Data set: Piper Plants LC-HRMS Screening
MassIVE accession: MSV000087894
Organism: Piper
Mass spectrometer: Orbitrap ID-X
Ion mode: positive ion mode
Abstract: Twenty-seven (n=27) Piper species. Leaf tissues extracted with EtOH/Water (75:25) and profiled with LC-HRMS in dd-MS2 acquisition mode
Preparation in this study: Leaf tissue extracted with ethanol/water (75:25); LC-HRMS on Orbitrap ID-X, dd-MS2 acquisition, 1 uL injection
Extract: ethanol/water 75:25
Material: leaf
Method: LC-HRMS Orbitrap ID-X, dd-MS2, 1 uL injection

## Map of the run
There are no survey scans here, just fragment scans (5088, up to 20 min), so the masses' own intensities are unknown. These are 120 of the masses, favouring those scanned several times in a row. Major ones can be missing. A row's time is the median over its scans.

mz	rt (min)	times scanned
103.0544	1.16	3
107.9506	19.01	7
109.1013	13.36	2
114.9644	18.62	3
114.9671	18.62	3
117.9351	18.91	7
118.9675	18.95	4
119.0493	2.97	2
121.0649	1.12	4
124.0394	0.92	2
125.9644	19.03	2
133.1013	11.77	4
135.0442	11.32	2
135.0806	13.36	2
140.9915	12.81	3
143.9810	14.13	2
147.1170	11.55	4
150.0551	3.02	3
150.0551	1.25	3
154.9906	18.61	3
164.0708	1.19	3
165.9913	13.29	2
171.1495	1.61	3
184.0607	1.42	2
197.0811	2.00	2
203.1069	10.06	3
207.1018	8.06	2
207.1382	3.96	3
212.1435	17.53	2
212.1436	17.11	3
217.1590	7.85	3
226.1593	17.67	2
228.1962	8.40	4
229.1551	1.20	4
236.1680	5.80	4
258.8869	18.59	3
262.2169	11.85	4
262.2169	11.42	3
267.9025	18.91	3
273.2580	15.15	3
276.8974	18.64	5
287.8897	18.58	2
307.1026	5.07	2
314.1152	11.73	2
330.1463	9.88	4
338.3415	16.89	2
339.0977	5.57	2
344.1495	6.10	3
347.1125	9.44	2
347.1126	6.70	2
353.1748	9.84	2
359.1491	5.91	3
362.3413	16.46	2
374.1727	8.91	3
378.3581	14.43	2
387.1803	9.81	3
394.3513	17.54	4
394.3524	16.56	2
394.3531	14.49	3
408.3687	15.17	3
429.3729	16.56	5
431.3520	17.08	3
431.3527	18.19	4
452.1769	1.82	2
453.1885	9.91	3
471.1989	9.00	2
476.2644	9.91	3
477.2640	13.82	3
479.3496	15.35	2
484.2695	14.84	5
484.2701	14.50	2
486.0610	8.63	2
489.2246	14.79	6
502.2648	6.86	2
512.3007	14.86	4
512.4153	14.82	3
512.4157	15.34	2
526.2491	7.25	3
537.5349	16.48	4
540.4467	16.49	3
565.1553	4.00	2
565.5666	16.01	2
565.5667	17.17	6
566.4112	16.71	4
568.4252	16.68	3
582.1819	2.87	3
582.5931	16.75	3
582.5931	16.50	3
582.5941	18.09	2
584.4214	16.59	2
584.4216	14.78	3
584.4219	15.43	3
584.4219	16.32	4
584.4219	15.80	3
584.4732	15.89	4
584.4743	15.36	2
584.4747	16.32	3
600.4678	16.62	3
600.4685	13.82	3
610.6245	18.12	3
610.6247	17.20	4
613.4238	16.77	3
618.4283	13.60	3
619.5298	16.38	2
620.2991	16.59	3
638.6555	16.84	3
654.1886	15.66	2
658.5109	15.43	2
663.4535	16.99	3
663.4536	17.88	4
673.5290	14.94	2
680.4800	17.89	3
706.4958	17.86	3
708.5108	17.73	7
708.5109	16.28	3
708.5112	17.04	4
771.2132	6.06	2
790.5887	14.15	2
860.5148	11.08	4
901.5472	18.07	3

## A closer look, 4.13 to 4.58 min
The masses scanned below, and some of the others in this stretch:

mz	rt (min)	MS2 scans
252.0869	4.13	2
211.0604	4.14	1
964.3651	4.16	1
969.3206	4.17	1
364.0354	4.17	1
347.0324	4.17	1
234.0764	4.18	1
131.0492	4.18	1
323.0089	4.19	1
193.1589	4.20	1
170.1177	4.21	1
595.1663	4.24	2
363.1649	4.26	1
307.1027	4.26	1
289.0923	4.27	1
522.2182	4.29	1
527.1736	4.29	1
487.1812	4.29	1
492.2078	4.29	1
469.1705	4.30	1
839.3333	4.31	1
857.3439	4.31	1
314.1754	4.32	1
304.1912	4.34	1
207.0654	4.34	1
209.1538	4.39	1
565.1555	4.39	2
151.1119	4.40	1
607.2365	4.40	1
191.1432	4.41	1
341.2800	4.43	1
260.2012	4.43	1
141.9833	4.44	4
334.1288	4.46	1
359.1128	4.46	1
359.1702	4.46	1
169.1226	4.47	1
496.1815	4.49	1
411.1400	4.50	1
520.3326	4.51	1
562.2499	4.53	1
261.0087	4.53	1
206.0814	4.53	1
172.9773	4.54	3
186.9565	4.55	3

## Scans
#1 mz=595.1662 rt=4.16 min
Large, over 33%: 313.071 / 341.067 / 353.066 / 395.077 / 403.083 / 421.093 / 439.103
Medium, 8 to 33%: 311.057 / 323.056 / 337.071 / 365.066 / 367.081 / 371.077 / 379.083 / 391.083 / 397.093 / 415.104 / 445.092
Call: The ion is C27H31O15+.

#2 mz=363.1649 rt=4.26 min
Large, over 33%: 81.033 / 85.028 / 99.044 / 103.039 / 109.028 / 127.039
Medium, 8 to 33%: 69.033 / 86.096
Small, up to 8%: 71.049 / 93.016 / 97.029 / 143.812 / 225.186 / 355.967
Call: The ion is C16H27O9+. Estimated probability 1.00.
Fragment ions:
69.033: C4H5O+
71.049: C4H7O+
81.033: C5H5O+
85.028: C4H5O2+
97.029: C5H5O2+
99.044: C5H7O2+
103.039: C4H7O3+
109.028: C6H5O2+
127.039: C6H7O3+

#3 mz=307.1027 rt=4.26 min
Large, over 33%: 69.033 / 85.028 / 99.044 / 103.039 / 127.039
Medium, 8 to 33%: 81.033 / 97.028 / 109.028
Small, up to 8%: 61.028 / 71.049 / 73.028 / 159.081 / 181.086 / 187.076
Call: The ion is C12H19O9+. Estimated probability 1.00.
Fragment ions:
69.033: C4H5O+
71.049: C4H7O+
81.033: C5H5O+
85.028: C4H5O2+
97.028: C5H5O2+
99.044: C5H7O2+
103.039: C4H7O3+
109.028: C6H5O2+ (C6H14O7 lost)
127.039: C6H7O3+ (C6H12O6 lost)

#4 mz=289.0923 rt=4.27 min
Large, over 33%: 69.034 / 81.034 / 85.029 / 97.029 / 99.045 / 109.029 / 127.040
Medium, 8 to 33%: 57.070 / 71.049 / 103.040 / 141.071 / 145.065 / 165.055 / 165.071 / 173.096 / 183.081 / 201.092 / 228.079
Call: The ion is C12H17O8+. Estimated probability 1.00.
Fragment ions:
57.070: C4H9+
69.034: C4H5O+
71.049: C4H7O+
81.034: C5H5O+
85.029: C4H5O2+
97.029: C5H5O2+ (C7H12O6 lost)
99.045: C5H7O2+ (C7H10O6 lost)
103.040: C4H7O3+ (C8H10O5 lost)
109.029: C6H5O2+ (C6H12O6 lost)
127.040: C6H7O3+ (C6H10O5 lost)
145.065: C10H9O+
165.055: C9H9O3+ (C3H8O5 lost)

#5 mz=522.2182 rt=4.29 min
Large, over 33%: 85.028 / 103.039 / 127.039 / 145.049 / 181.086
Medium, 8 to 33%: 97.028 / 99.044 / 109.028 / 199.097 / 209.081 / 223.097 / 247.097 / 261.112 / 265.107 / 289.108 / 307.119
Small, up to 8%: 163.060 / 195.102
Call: Ion C22H36NO13+, likely [M+NH4]+ of C22H32O13; structure open. Estimated probability 0.98.
Fragment ions:
85.028: C4H5O2+
97.028: C5H5O2+
99.044: C5H7O2+
103.039: C4H7O3+
109.028: C6H5O2+
127.039: C6H7O3+
145.049: C6H9O4+
163.060: C6H11O5+
181.086: C10H13O3+
195.102: C11H15O3+
199.097: C10H15O4+
209.081: C11H13O4+
223.097: C12H15O4+
247.097: C14H15O4+
261.112: C15H17O4+
265.107: C14H17O5+

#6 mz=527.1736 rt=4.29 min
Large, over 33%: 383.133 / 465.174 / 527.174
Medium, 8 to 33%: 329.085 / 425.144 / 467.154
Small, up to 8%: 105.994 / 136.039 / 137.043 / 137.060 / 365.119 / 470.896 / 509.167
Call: Appears at about the same time as scan 5, and the two masses fit one molecule, C22H32O13, as [M+NH4]+ there and [M+Na]+ here. That would make the ion C22H32NaO13+.
Fragment ions:
137.060: C8H9O2+
329.085: C12H18NaO9+ (C10H14O4 lost)
383.133: C18H23O9+ (C4H9NaO4 lost)
425.144: C20H25O10+
465.174: C21H30NaO10+ (CH2O3 lost)
527.174: C22H32NaO13+ (precursor)

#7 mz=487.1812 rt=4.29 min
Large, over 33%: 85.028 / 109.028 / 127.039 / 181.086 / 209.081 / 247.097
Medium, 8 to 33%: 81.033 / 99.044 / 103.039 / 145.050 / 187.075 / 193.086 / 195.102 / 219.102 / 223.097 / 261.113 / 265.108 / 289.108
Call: Appears at about the same time as scan 5, and together they fit one molecule, C22H32O13, as [M+NH4]+ there and [M+H-H2O]+ here. The ion is then C22H31O12+.
Fragment ions:
81.033: C5H5O+
85.028: C4H5O2+
99.044: C5H7O2+
103.039: C4H7O3+
109.028: C6H5O2+
127.039: C6H7O3+
145.050: C6H9O4+
181.086: C10H13O3+
187.075: C12H11O2+
193.086: C11H13O3+
195.102: C11H15O3+
209.081: C11H13O4+
219.102: C13H15O3+
223.097: C12H15O4+
247.097: C14H15O4+
261.113: C15H17O4+

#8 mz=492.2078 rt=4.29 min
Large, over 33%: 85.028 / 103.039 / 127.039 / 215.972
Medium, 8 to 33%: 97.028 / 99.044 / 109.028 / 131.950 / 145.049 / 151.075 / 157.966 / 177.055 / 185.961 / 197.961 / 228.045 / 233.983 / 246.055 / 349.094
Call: The ion is C21H34NO12+. Estimated probability 0.99.
Fragment ions:
85.028: C4H5O2+
97.028: C5H5O2+
99.044: C5H7O2+
103.039: C4H7O3+
109.028: C6H5O2+
127.039: C6H7O3+
145.049: C6H9O4+
151.075: C9H11O2+
177.055: C10H9O3+

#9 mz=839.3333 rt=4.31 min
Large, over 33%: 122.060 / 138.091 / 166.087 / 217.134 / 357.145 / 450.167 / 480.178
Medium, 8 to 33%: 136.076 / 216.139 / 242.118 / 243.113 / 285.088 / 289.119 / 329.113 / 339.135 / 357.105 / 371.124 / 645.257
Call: Ion C41H51N4O15+, likely [M+H]+ of C41H50N4O15; structure open. Estimated probability 0.93. Class: Tetrapyrroles and derivatives.
Fragment ions:
122.060: C7H8NO+
136.076: C8H10NO+
138.091: C8H12NO+
166.087: C9H12NO2+
216.139: C14H18NO+
217.134: C13H17N2O+
242.118: C15H16NO2+
243.113: C14H15N2O2+
285.088: C15H13N2O4+
329.113: C17H17N2O5+
339.135: C22H17N3O+•
357.105: C15H19NO9+•
357.145: C19H21N2O5+
371.124: C19H19N2O6+
Ranked candidates for C41H50N4O15 [M+H]+:
Ep-PxB-2, COC(=O)C1C(=O)c2c([nH]c(Cc3[nH]c(C=O)c(C)c3CCOC3OC(CO)C(O)C(O)C3O)c2C)C1c1[nH]c(C=C2NC(=O)C(C(O)CO)=C2C)c(C)c1CCC(=O)O 11%
none of these 89%

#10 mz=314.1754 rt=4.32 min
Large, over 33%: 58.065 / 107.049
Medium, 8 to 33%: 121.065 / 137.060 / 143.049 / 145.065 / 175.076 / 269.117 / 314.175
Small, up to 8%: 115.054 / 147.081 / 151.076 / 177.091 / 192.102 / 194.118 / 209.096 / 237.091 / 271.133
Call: Lotusine, COc1cc2c(cc1O)CC[N+](C)(C)C2Cc1ccc(O)cc1 or a close isomer (C19H24NO3, [M]+). Estimated probability 0.93.
Fragment ions:
58.065: C3H8N+
107.049: C7H7O+
115.054: C9H7+ (C10H17NO3 lost)
121.065: C8H9O+ (C11H15NO2 lost)
137.060: C8H9O2+ (C11H15NO lost)
143.049: C10H7O+ (C9H17NO2 lost)
145.065: C10H9O+ (C9H15NO2 lost)
175.076: C11H11O2+ (C8H13NO lost)
209.096: C15H13O+ (C4H11NO2 lost)
237.091: C16H13O2+
269.117: C17H17O3+ (C2H7N lost)
314.175: C19H24NO3+ (precursor)
Ranked candidates:
Lotusine, COc1cc2c(cc1O)CC[N+](C)(C)C2Cc1ccc(O)cc1 as [M]+ 27%
Magnocurarine, COc1cc2c(cc1O)C(Cc1ccc([O-])cc1)[N+](C)(C)CC2 as [M]+ 12%
Oblongine, COc1ccc2c(c1O)C(Cc1ccc(O)cc1)[N+](C)(C)CC2 as [M]+ 8%
none of these 53%

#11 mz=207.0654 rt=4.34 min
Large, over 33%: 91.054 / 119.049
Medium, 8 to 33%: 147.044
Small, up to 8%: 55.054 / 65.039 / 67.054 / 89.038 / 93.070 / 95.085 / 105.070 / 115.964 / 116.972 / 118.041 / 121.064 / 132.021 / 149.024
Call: The ion is C11H11O4+. Estimated probability 1.00.
Fragment ions:
65.039: C5H5+ (C6H6O4 lost)
91.054: C7H7+ (C4H4O4 lost)
119.049: C8H7O+ (C3H4O3 lost)
147.044: C9H7O2+ (C2H4O2 lost)
149.024: C8H5O3+ (C3H6O lost)

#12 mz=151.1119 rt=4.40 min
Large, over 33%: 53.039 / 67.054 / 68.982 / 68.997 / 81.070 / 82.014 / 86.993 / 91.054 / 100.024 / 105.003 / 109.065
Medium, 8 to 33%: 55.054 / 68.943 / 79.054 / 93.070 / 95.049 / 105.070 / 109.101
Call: The ion is C10H15O+. Much of the strong signal is not assigned to this ion.

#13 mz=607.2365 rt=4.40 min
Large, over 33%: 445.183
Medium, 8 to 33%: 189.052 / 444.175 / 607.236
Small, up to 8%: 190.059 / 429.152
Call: Ion C28H40NaO13+, likely [M+Na]+ of C28H40O13; structure open. Estimated probability 0.96.
Fragment ions:
189.052: C9H10NaO3+
444.175: C22H29NaO8+•
445.183: C22H30NaO8+ (C6H10O5 lost)
607.236: C28H40NaO13+ (precursor)
Ranked candidates for C28H40O13 [M+Na]+:
COc1cc(CC(CO)C(CO)Cc2cc(OC)c(OC3OC(CO)C(O)C(O)C3O)c(OC)c2)cc(OC)c1O 45%
COCC(Cc1cc(OC)c(O)c(OC)c1)C(COC1OC(CO)C(O)C(O)C1O)Cc1cc(O)c(O)c(OC)c1 4%
COc1cc(CC(CO)C(COC2OC(CO)C(O)C(O)C2O)Cc2cc(OC)c(O)c(OC)c2)cc(OC)c1O 3%
none of these 48%

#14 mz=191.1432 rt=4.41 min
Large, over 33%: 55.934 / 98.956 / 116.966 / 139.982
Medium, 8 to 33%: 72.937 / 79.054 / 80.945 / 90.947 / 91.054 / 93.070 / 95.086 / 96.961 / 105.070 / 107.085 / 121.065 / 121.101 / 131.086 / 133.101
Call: The ion is C13H19O+. This scan alone may not settle the call. Much of the strong signal is not assigned to this ion.

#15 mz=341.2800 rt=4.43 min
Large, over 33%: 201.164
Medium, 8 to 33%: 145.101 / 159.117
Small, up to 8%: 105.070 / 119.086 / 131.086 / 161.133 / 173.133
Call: Fragments with one fitting formula: 161.133 C12H17+. No confident formula. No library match.

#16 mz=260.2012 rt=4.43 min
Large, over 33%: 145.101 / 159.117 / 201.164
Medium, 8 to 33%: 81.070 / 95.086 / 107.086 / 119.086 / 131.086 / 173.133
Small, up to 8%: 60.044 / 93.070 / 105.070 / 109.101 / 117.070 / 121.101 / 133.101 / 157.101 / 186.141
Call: The ion is C17H26NO+. Estimated probability 0.99.
Fragment ions:
60.044: C2H6NO+
81.070: C6H9+ (C11H17NO lost)
93.070: C7H9+ (C10H17NO lost)
95.086: C7H11+ (C10H15NO lost)
105.070: C8H9+ (C9H17NO lost)
107.086: C8H11+ (C9H15NO lost)
109.101: C8H13+ (C9H13NO lost)
117.070: C9H9+ (C8H17NO lost)
119.086: C9H11+ (C8H15NO lost)
121.101: C9H13+ (C8H13NO lost)
131.086: C10H11+ (C7H15NO lost)
133.101: C10H13+ (C7H13NO lost)
145.101: C11H13+ (C6H13NO lost)
159.117: C12H15+ (C5H11NO lost)
173.133: C13H17+ (C4H9NO lost)
201.164: C15H21+ (C2H5NO lost)

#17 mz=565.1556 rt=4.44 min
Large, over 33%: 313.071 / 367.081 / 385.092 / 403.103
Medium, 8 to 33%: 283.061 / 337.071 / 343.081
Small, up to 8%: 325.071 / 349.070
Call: Ion C26H29O14+, likely [M+H]+ of C26H28O14; structure open. Estimated probability 1.00.
Fragment ions:
283.061: C16H11O5+
313.071: C17H13O6+
337.071: C19H13O6+
343.081: C18H15O7+
367.081: C20H15O7+ (C6H14O7 lost)
385.092: C20H17O8+ (C6H12O6 lost)
403.103: C20H19O9+ (C6H10O5 lost)

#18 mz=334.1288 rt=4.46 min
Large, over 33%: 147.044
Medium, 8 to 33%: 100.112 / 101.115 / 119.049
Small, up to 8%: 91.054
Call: Ion formula probably C17H20NO6+. Estimated probability 0.85.
Fragment ions:
119.049: C8H7O+
147.044: C9H7O2+ (C8H13NO4 lost)

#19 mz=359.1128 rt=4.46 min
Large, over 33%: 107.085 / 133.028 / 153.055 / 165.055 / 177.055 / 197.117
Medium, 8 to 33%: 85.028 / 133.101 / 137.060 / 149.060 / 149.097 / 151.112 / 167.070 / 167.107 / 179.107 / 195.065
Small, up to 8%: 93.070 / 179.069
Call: The ion is C19H19O7+. Estimated probability 0.91.
Fragment ions:
85.028: C4H5O2+
93.070: C7H9+
107.085: C8H11+
133.028: C8H5O2+
133.101: C10H13+
137.060: C8H9O2+
149.060: C9H9O2+
149.097: C10H13O+
153.055: C8H9O3+
165.055: C9H9O3+ (C10H10O4 lost)
167.070: C9H11O3+ (C10H8O4 lost)
177.055: C10H9O3+ (C9H10O4 lost)
179.069: C10H11O3+ (C9H8O4 lost)
179.107: C11H15O2+ (C8H4O5 lost)
195.065: C10H11O4+ (C9H8O3 lost)

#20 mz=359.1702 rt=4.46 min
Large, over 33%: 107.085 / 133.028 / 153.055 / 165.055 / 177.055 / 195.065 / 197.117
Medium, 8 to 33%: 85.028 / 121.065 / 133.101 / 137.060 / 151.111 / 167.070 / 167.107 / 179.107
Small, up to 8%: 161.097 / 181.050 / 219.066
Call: Ion C17H27O8+, likely [M+H]+ of C17H26O8; structure open. Estimated probability 0.72.
Fragment ions:
85.028: C4H5O2+
107.085: C8H11+
121.065: C8H9O+
133.028: C8H5O2+
133.101: C10H13+
137.060: C8H9O2+
151.111: C10H15O+
153.055: C8H9O3+
161.097: C11H13O+ (C6H14O7 lost)
165.055: C9H9O3+ (C8H18O5 lost)
167.070: C9H11O3+ (C8H16O5 lost)
167.107: C10H15O2+ (C7H12O6 lost)
177.055: C10H9O3+
179.107: C11H15O2+ (C6H12O6 lost)
181.050: C9H9O4+ (C8H18O4 lost)
195.065: C10H11O4+ (C7H16O4 lost)
197.117: C11H17O3+ (C6H10O5 lost)

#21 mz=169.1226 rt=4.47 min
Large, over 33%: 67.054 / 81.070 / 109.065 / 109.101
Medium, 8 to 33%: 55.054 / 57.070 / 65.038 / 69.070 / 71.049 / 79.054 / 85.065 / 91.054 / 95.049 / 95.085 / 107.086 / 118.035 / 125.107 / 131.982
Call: The ion is C10H17O2+. Estimated probability 1.00.
Fragment ions:
55.054: C4H7+ (C6H10O2 lost)
57.070: C4H9+ (C6H8O2 lost)
65.038: C5H5+ (C5H12O2 lost)
67.054: C5H7+ (C5H10O2 lost)
69.070: C5H9+ (C5H8O2 lost)
71.049: C4H7O+ (C6H10O lost)
79.054: C6H7+ (C4H10O2 lost)
81.070: C6H9+ (C4H8O2 lost)
85.065: C5H9O+ (C5H8O lost)
91.054: C7H7+
95.049: C6H7O+ (C4H10O lost)
95.085: C7H11+ (C3H6O2 lost)
107.086: C8H11+ (C2H6O2 lost)
109.065: C7H9O+ (C3H8O lost)
109.101: C8H13+ (C2H4O2 lost)

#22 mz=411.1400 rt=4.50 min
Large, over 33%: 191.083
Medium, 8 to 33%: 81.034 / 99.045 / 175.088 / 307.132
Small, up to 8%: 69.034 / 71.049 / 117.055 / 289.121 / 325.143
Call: Fragments with one fitting formula: 81.034 C5H5O+, 69.034 C4H5O+. No confident formula. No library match.

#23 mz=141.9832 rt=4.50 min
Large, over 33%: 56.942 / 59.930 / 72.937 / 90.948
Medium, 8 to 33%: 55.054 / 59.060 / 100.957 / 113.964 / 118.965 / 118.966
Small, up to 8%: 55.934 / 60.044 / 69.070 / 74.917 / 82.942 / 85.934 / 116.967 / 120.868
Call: Reads as inorganic or metal-containing ion. Estimated probability 0.80.

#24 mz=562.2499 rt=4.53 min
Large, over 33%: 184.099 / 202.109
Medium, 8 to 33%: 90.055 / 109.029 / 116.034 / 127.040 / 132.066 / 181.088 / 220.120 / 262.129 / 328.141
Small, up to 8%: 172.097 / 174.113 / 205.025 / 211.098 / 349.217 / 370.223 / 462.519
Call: Fragments with one fitting formula: 172.097 C8H14NO3+, 116.034 C4H6NO3+, 90.055 C3H8NO2+. No confident formula. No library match.

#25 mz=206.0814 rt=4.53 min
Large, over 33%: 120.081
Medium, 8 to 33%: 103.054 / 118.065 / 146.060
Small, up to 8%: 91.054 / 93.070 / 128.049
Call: The ion is C11H12NO3+. Estimated probability 1.00.
Fragment ions:
91.054: C7H7+ (C4H5NO3 lost)
93.070: C7H9+ (C4H3NO3 lost)
103.054: C8H7+ (C3H5NO3 lost)
118.065: C8H8N+ (C3H4O3 lost)
120.081: C8H10N+ (C3H2O3 lost)
146.060: C9H8NO+ (C2H4O2 lost)
Ranked candidates for C11H11NO3 [M+H]+:
3-(2,3-dihydroindol-1-yl)-3-oxopropanoic acid, O=C(O)CC(=O)N1CCc2ccccc21 12%
O=C(O)CC(=O)NC=Cc1ccccc1 (in silico) 3%
none of these 85%

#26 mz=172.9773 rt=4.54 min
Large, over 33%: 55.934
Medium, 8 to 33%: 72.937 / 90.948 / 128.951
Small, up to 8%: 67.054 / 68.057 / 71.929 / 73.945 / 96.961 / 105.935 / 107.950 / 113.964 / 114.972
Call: Reads as inorganic or metal-containing ion. Estimated probability 0.80.

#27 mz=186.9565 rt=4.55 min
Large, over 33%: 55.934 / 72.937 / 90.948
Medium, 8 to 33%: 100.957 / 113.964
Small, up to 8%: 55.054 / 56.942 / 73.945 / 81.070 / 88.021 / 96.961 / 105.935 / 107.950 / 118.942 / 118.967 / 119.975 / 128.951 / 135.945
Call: Reads as inorganic or metal-containing ion. Estimated probability 0.80.

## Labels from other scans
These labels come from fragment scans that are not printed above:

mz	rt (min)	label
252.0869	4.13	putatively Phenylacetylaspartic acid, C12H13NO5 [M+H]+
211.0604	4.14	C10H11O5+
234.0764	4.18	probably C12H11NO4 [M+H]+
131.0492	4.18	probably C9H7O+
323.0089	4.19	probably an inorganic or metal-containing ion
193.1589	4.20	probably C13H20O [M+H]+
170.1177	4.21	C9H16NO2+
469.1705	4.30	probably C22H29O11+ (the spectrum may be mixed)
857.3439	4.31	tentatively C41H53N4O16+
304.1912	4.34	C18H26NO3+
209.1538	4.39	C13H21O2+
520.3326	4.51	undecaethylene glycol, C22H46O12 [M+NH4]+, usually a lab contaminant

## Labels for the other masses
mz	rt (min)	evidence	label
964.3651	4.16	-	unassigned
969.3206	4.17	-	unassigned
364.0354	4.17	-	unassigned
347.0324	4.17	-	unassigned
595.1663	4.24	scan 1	probably C27H31O15+
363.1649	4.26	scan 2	C16H27O9+
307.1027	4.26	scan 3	C12H19O9+
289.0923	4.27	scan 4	C12H17O8+
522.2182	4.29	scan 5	probably C22H32O13 [M+NH4]+
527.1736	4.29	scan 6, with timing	probably [M+Na]+ of the molecule that gives 522.2182 (C22H32O13)
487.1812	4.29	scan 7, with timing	probably [M+H-H2O]+ of the molecule that gives 522.2182 (C22H32O13)
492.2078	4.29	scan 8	C21H34NO12+
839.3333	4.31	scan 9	probably C41H50N4O15 [M+H]+
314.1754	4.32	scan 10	Lotusine or an isomer, C19H24NO3 [M]+
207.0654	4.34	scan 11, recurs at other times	C11H11O4+ (perhaps background, or a peak's tail)
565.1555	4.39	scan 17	probably C26H28O14 [M+H]+
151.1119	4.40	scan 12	probably C10H15O+ (the spectrum may be mixed)
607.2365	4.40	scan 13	probably C28H40O13 [M+Na]+
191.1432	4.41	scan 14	probably C13H19O+ (the spectrum may be mixed)
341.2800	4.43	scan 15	unassigned
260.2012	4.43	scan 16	C17H26NO+
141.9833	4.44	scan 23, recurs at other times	probably an inorganic or metal-containing ion (perhaps background, or a peak's tail)
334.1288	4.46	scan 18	tentatively C17H20NO6+
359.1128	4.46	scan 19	C19H19O7+
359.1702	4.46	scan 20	probably C17H26O8 [M+H]+
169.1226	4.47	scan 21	C10H17O2+
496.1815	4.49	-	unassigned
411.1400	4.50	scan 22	unassigned
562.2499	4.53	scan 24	unassigned
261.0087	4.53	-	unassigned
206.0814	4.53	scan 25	C11H12NO3+
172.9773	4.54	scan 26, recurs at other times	probably an inorganic or metal-containing ion (perhaps background, or a peak's tail)
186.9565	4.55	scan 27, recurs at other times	probably an inorganic or metal-containing ion (perhaps background, or a peak's tail)

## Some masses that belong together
- At 4.29 min, 3 masses probably come from one molecule, C22H32O13: 522.2182 [M+NH4]+, 527.1736 [M+Na]+ and 487.1812 [M+H-H2O]+.